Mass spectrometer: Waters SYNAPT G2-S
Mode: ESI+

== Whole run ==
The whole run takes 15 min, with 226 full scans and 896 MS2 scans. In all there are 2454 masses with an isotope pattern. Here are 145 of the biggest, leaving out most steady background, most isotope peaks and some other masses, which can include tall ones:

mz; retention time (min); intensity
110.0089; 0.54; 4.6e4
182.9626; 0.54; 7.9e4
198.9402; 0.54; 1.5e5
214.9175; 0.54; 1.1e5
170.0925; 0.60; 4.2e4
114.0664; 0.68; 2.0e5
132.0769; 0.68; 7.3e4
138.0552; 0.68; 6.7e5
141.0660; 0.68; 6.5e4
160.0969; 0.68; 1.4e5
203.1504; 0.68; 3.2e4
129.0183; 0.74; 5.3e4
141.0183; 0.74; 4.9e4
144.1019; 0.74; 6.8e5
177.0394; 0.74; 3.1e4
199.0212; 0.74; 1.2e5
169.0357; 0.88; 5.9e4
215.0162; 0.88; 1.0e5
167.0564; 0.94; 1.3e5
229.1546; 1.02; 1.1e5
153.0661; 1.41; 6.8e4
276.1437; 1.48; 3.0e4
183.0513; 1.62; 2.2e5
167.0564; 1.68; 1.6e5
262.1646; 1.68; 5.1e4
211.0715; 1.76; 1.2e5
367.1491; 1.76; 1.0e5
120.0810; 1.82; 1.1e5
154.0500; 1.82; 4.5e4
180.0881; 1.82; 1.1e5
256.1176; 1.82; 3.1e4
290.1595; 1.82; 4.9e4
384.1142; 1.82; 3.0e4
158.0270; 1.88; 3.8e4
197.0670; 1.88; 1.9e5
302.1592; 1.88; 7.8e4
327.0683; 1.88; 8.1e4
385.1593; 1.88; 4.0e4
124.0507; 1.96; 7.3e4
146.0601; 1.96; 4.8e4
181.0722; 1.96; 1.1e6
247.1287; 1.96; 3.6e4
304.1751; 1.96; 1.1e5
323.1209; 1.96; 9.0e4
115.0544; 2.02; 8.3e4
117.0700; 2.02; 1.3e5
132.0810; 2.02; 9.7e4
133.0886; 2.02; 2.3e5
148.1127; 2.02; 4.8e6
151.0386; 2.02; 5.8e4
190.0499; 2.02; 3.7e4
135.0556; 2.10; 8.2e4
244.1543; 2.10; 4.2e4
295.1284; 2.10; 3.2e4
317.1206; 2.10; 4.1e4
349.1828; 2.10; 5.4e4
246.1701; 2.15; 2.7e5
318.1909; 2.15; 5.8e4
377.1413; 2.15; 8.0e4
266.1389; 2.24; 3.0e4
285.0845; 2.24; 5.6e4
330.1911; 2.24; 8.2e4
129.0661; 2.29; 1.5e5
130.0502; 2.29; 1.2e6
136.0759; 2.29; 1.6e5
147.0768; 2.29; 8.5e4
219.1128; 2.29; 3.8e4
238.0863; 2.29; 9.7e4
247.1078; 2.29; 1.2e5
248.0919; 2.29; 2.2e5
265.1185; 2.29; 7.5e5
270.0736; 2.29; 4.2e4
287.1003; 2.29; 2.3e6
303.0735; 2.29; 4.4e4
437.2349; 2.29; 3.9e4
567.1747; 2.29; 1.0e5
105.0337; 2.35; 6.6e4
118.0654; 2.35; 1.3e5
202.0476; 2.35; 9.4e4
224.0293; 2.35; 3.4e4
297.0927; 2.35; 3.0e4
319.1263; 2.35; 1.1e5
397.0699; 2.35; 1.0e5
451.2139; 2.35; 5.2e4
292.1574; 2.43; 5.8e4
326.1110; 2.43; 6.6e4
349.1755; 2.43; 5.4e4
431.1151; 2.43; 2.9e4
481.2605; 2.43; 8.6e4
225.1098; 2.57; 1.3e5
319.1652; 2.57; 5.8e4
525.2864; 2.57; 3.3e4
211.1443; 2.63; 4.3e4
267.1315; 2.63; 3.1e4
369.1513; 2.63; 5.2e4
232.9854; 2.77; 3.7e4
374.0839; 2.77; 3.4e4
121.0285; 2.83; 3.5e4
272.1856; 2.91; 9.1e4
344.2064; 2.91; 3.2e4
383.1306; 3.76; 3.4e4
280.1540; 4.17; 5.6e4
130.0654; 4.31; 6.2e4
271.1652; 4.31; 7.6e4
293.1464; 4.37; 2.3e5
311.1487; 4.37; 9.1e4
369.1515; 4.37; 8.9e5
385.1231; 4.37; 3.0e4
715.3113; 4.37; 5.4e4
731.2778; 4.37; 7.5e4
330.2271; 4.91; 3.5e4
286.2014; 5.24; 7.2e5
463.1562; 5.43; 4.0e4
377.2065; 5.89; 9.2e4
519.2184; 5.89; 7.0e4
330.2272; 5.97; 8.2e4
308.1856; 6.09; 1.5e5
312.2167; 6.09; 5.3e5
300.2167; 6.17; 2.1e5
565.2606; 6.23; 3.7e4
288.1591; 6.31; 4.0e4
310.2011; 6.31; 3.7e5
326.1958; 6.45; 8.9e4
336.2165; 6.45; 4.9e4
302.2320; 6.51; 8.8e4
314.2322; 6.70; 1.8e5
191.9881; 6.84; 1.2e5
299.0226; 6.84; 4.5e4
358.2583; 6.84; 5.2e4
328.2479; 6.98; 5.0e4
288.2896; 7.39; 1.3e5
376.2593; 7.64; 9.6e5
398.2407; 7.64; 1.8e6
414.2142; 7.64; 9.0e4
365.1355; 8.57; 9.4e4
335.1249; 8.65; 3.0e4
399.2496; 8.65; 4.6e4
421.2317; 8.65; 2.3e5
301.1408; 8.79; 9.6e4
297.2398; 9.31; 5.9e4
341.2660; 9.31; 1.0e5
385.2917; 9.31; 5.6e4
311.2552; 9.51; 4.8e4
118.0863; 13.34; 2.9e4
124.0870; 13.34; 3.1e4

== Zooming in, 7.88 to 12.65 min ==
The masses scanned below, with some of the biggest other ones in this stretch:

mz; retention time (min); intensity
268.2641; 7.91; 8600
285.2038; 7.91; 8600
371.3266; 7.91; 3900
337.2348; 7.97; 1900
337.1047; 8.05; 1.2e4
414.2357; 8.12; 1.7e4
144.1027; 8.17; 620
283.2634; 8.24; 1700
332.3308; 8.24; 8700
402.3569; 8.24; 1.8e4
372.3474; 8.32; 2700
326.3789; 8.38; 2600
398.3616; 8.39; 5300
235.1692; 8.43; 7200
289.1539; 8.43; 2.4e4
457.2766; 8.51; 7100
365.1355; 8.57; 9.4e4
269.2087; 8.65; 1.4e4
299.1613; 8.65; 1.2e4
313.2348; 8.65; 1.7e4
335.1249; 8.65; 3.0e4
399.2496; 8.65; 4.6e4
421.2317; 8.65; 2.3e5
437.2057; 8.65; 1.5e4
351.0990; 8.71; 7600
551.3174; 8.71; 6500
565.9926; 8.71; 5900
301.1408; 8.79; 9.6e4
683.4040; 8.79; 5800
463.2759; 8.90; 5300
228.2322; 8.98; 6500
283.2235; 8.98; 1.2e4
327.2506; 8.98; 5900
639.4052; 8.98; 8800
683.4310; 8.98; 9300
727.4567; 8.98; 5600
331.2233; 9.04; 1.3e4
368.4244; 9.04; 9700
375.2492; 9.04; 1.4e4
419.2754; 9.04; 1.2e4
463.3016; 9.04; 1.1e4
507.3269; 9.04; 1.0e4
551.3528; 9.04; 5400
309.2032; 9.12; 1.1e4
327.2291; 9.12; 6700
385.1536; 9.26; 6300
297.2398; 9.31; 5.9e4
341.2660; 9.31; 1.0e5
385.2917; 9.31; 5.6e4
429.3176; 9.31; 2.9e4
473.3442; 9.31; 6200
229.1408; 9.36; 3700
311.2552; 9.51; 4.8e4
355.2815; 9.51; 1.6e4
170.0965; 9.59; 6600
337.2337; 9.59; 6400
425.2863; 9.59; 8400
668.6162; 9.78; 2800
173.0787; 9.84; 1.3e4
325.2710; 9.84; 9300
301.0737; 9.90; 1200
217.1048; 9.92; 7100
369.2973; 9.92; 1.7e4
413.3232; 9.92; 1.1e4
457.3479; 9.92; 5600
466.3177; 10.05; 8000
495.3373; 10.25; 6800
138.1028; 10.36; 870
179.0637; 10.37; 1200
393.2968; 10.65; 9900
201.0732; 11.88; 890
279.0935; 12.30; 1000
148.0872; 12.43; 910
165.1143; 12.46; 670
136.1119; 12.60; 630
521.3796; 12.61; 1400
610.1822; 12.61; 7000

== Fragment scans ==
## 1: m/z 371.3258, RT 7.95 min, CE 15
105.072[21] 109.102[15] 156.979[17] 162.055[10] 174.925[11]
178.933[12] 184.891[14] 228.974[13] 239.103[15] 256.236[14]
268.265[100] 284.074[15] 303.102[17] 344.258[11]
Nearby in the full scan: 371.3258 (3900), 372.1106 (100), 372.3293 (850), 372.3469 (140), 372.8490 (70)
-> Ion formula probably C21H43N2O3+. This scan alone may not settle the call. Much of the strong signal is not assigned to this ion.

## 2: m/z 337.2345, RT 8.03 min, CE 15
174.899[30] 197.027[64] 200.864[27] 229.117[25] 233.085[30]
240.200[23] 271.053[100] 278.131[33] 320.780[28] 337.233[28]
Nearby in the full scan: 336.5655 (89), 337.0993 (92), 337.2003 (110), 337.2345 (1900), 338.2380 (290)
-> Ion formula probably C18H34NaO4+.

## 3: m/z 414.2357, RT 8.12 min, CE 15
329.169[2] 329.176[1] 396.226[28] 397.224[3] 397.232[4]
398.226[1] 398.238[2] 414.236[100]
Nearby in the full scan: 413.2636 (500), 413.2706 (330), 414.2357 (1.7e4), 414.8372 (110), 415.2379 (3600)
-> Neutral losses: H2O to 396.226. Ranked ion formulas (unconfirmed): C17H36NO10+ 0.30; C21H33N3NaO4+ 0.25.

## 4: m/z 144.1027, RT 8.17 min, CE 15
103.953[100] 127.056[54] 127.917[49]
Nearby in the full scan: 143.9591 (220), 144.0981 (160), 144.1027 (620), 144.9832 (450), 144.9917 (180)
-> Ion formula probably C7H14NO2+. Much of the strong signal is not assigned to this ion. The spectrum may be mixed.

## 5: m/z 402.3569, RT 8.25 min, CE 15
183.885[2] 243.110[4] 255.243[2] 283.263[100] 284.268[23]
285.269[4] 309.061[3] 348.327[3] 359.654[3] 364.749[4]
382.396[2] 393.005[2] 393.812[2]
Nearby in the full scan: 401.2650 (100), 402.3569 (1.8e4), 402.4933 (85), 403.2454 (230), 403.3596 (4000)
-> Ion formula probably C23H48NO4+.
Assigned peaks: 283.263 C18H35O2+

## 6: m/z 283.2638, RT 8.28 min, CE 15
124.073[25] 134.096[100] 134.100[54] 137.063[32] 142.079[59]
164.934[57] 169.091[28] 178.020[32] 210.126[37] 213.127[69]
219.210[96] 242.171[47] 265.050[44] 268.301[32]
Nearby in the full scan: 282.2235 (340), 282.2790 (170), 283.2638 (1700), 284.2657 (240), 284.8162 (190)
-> Appears at about the same time as scan 5, whose fragments include this mass, so it may be a piece broken off in the ion source. Without that clue: Ion formula probably C18H35O2+. Possibly formed in the source. Much of the strong signal is not assigned to this ion.

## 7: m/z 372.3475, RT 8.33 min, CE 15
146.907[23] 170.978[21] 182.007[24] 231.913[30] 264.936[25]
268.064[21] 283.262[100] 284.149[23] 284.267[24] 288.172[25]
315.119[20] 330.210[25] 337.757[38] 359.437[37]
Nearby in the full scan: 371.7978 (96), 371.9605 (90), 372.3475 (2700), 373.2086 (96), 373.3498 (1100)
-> Ion formula probably C22H46NO3+. Much of the strong signal is not assigned to this ion.

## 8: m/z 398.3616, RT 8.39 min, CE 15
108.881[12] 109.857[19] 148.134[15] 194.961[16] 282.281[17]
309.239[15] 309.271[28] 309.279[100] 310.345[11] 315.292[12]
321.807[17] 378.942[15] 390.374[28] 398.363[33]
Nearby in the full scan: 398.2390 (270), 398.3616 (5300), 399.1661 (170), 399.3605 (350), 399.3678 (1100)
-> Ion formula probably C24H48NO3+. This scan alone may not settle the call.

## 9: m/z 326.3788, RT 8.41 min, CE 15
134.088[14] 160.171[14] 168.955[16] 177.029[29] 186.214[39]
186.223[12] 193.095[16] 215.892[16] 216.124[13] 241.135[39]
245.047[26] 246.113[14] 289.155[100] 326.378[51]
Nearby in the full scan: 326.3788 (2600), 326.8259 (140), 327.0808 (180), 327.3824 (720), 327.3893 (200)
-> Ion formula probably C22H48N+. This scan alone may not settle the call. Much of the strong signal is not assigned to this ion.

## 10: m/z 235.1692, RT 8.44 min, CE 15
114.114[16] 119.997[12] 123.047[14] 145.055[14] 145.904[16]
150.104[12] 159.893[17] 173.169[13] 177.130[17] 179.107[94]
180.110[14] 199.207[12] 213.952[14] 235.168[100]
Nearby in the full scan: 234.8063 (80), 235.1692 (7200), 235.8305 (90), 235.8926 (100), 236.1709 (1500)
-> Ion formula probably C15H23O2+.

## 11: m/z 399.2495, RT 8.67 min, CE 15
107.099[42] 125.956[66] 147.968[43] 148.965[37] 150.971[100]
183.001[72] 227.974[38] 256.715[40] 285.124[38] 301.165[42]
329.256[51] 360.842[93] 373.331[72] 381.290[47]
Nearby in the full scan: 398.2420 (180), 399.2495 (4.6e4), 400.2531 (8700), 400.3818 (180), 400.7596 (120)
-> Ion formula C18H40O7P+; adduct and structure open. This ion alone may not settle the call. Much of the strong signal is not assigned to this ion.

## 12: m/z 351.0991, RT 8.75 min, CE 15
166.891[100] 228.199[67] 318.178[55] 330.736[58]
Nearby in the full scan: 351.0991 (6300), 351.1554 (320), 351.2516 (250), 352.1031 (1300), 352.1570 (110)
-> Ion formula probably C19H20KO4+. Much of the strong signal is not assigned to this ion.

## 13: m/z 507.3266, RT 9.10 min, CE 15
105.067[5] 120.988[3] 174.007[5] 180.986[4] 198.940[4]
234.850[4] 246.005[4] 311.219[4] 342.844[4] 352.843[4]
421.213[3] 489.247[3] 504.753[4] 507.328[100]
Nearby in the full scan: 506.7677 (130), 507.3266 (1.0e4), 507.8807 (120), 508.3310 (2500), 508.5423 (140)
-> Ion formula probably C29H47O7+. This scan alone may not settle the call.

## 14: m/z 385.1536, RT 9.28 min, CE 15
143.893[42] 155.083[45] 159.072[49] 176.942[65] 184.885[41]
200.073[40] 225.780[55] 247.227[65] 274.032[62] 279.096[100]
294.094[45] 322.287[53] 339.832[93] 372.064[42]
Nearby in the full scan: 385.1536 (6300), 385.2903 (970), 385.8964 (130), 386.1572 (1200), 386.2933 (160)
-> Ion formula probably C20H27NaO4P+. Much of the strong signal is not assigned to this ion.

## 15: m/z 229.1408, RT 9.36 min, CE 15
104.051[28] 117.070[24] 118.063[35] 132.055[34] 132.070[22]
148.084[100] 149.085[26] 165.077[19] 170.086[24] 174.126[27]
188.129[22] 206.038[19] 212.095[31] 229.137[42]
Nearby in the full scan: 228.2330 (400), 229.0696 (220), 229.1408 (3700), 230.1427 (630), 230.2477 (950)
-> No annotation.

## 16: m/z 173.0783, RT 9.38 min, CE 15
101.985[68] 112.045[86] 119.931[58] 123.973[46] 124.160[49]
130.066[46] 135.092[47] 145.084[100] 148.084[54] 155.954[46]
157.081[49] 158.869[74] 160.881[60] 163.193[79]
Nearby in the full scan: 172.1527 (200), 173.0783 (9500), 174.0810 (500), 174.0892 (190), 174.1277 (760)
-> Neutral losses: CO to 145.084.

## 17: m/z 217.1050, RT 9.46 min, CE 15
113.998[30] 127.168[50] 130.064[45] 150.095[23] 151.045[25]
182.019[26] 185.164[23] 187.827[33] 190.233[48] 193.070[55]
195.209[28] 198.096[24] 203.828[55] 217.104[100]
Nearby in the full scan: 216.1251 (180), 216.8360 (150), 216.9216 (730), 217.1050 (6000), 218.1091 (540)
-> Unassigned.

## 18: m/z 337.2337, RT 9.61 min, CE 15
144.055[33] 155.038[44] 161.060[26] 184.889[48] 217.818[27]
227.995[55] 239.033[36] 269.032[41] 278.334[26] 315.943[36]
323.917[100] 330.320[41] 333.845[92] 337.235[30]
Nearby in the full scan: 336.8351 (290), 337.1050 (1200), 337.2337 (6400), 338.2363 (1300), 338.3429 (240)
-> Ion formula probably C18H34NaO4+. This ion alone may not settle the call. Much of the strong signal is not assigned to this ion.

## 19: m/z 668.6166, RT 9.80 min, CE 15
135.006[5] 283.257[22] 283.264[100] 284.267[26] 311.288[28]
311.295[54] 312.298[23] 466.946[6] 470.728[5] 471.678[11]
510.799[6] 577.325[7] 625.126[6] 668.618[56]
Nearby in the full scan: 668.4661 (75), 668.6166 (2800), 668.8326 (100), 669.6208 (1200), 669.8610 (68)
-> Ion formula probably C41H82NO5+.
Assigned peaks: 283.264 C18H35O2+; 311.295 C20H39O2+; 668.618 precursor

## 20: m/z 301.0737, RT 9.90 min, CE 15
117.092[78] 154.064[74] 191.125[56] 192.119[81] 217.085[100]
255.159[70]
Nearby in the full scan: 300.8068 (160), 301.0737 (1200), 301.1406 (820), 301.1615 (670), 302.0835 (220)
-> Ion formula C18H15NaOP+; adduct and structure open. This ion alone may not settle the call. Much of the strong signal is not assigned to this ion. The spectrum may be mixed.

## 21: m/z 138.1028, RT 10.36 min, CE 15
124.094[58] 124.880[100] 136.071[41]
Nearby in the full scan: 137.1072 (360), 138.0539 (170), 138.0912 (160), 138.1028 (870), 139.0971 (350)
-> Ion formula probably C7H12N3+. Much of the strong signal is not assigned to this ion. The spectrum may be mixed.

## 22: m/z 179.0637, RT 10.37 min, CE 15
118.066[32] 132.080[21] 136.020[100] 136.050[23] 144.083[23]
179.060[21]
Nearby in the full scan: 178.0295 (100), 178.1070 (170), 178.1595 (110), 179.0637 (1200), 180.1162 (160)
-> Ion formula probably C9H11N2S+. The spectrum may be mixed.
Assigned peaks: 118.066 C8H8N+; 132.080 C9H10N+; 136.020 C7H6NS+

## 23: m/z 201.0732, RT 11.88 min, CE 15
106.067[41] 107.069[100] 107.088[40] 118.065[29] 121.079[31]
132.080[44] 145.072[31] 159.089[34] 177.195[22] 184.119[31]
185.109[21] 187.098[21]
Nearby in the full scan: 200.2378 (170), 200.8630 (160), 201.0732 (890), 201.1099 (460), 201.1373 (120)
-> Small ions: 107.069 C4H11O3+. The spectrum may be mixed.

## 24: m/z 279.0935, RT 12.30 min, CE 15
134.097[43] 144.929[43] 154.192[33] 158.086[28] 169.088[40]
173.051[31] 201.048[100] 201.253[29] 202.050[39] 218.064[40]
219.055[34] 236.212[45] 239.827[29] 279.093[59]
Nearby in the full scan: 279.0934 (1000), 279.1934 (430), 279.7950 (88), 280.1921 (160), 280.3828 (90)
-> Likely Triphenylphosphine oxide, O=P(c1ccccc1)(c1ccccc1)c1ccccc1 (C18H15OP, [M+H]+). Much of the strong signal is not assigned to this ion. The spectrum may be mixed.

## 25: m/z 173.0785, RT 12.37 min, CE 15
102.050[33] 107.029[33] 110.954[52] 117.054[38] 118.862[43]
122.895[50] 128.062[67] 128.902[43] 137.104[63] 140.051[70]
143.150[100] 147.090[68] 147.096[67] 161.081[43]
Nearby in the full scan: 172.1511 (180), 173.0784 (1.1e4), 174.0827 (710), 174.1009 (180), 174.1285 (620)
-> Small ions: 117.054 C5H9O3+.

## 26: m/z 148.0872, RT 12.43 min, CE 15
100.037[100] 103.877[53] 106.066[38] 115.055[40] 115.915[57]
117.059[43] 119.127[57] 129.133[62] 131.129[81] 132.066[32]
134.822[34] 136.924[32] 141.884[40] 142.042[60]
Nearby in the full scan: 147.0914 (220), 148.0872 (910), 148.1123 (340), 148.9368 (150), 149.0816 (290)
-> Ion formula probably C8H10N3+. This scan alone may not settle the call. Much of the strong signal is not assigned to this ion.

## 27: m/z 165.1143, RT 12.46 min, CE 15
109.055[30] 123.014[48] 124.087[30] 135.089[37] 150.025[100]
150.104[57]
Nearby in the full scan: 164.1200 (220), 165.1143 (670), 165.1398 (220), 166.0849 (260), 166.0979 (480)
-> Ion formula C8H13N4+; adduct and structure open. This scan alone may not settle the call. Much of the strong signal is not assigned to this ion. The spectrum may be mixed.

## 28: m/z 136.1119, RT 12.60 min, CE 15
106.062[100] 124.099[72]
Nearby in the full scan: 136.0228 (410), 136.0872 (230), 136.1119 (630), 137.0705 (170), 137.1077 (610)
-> Ion formula probably C9H14N+. This scan alone may not settle the call. Much of the strong signal is not assigned to this ion. The spectrum may be mixed.

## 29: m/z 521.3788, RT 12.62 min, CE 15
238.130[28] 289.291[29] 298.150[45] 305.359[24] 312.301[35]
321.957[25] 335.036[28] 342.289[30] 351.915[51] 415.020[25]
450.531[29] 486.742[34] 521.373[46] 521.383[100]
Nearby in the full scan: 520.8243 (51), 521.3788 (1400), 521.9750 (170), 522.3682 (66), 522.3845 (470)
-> Ion formula probably C29H54NaO6+. This scan alone may not settle the call. Much of the strong signal is not assigned to this ion.

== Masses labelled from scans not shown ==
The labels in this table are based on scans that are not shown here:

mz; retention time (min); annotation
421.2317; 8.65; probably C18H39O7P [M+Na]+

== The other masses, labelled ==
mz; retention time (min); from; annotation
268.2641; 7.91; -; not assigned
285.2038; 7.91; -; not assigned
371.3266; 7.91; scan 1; tentatively C21H43N2O3+ (the spectrum may be mixed)
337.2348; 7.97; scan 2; tentatively C18H34NaO4+
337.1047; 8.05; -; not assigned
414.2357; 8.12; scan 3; not assigned
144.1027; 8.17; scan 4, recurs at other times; tentatively C7H14NO2+ (the spectrum may be mixed) (perhaps background, or a peak's tail)
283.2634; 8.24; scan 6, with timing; C18H35O2+, probably an in-source fragment of the molecule that gives 402.3569 (tentatively C23H48NO4+)
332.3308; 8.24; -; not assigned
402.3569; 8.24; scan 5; tentatively C23H48NO4+
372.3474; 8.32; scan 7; tentatively C22H46NO3+ (the spectrum may be mixed)
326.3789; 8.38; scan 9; tentatively C22H48N+ (the spectrum may be mixed)
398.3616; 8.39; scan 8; tentatively C24H48NO3+
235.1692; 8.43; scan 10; tentatively C15H23O2+
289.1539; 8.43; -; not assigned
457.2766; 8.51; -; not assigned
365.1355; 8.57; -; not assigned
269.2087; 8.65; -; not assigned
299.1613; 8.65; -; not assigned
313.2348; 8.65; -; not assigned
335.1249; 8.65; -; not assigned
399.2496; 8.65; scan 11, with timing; probably [M+H]+ of the molecule that gives 421.2317 (C18H39O7P)
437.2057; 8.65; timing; probably [M+K]+ of the molecule that gives 421.2317 (C18H39O7P)
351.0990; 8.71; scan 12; tentatively C19H20KO4+ (the spectrum may be mixed)
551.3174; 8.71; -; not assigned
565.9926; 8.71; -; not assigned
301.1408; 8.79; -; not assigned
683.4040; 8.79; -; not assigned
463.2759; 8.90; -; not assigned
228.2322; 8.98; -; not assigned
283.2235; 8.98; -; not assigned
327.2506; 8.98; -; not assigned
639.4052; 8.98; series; likely a PEG-type polymer or detergent, in a series 44.026 Da apart in neutral mass
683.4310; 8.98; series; likely a PEG-type polymer or detergent, in a series 44.026 Da apart in neutral mass
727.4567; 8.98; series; likely a PEG-type polymer or detergent, in a series 44.026 Da apart in neutral mass
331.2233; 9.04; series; likely a PEG-type polymer or detergent, in a series 44.026 Da apart in neutral mass
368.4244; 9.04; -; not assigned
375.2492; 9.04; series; likely a PEG-type polymer or detergent, in a series 44.026 Da apart in neutral mass
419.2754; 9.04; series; likely a PEG-type polymer or detergent, in a series 44.026 Da apart in neutral mass
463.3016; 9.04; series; likely a PEG-type polymer or detergent, in a series 44.026 Da apart in neutral mass
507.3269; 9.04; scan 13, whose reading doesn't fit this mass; likely a PEG-type polymer or detergent, in a series 44.026 Da apart in neutral mass
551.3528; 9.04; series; likely a PEG-type polymer or detergent, in a series 44.026 Da apart in neutral mass
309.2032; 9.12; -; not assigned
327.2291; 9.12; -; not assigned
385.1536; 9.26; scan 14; tentatively C20H27NaO4P+ (the spectrum may be mixed)
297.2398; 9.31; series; likely a PEG-type polymer or detergent, in a series 44.026 Da apart in neutral mass
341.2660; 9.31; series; likely a PEG-type polymer or detergent, in a series 44.026 Da apart in neutral mass
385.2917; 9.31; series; likely a PEG-type polymer or detergent, in a series 44.026 Da apart in neutral mass
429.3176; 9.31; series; likely a PEG-type polymer or detergent, in a series 44.026 Da apart in neutral mass
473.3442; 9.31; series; likely a PEG-type polymer or detergent, in a series 44.026 Da apart in neutral mass
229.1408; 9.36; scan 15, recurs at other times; not assigned (perhaps background, or a peak's tail)
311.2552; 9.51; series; likely a PEG-type polymer or detergent, in a series 44.026 Da apart in neutral mass
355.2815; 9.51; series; likely a PEG-type polymer or detergent, in a series 44.026 Da apart in neutral mass
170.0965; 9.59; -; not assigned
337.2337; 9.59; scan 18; tentatively C18H34NaO4+ (the spectrum may be mixed)
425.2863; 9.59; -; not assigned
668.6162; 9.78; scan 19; tentatively C41H82NO5+
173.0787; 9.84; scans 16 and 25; not assigned
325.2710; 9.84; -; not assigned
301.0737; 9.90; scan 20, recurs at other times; probably C18H15NaOP+ (the spectrum may be mixed) (perhaps background, or a peak's tail)
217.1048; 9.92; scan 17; not assigned
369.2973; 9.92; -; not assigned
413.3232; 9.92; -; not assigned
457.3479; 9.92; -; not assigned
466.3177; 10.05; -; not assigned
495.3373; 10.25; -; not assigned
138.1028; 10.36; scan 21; tentatively C7H12N3+ (the spectrum may be mixed)
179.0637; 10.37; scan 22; tentatively C9H11N2S+ (the spectrum may be mixed)
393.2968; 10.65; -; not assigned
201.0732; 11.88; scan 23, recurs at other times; not assigned (perhaps background, or a peak's tail)
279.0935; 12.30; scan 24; likely Triphenylphosphine oxide, C18H15OP [M+H]+ (the spectrum may be mixed), usually a lab contaminant
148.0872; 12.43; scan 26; tentatively C8H10N3+ (the spectrum may be mixed)
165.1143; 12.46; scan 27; probably C8H13N4+ (the spectrum may be mixed)
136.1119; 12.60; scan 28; tentatively C9H14N+ (the spectrum may be mixed)
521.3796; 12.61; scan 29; tentatively C29H54NaO6+ (the spectrum may be mixed)
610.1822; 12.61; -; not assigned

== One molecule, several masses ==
- At 8.65 min, 3 masses probably come from one molecule, C18H39O7P: 421.2317 [M+Na]+, 399.2496 [M+H]+ and 437.2057 [M+K]+.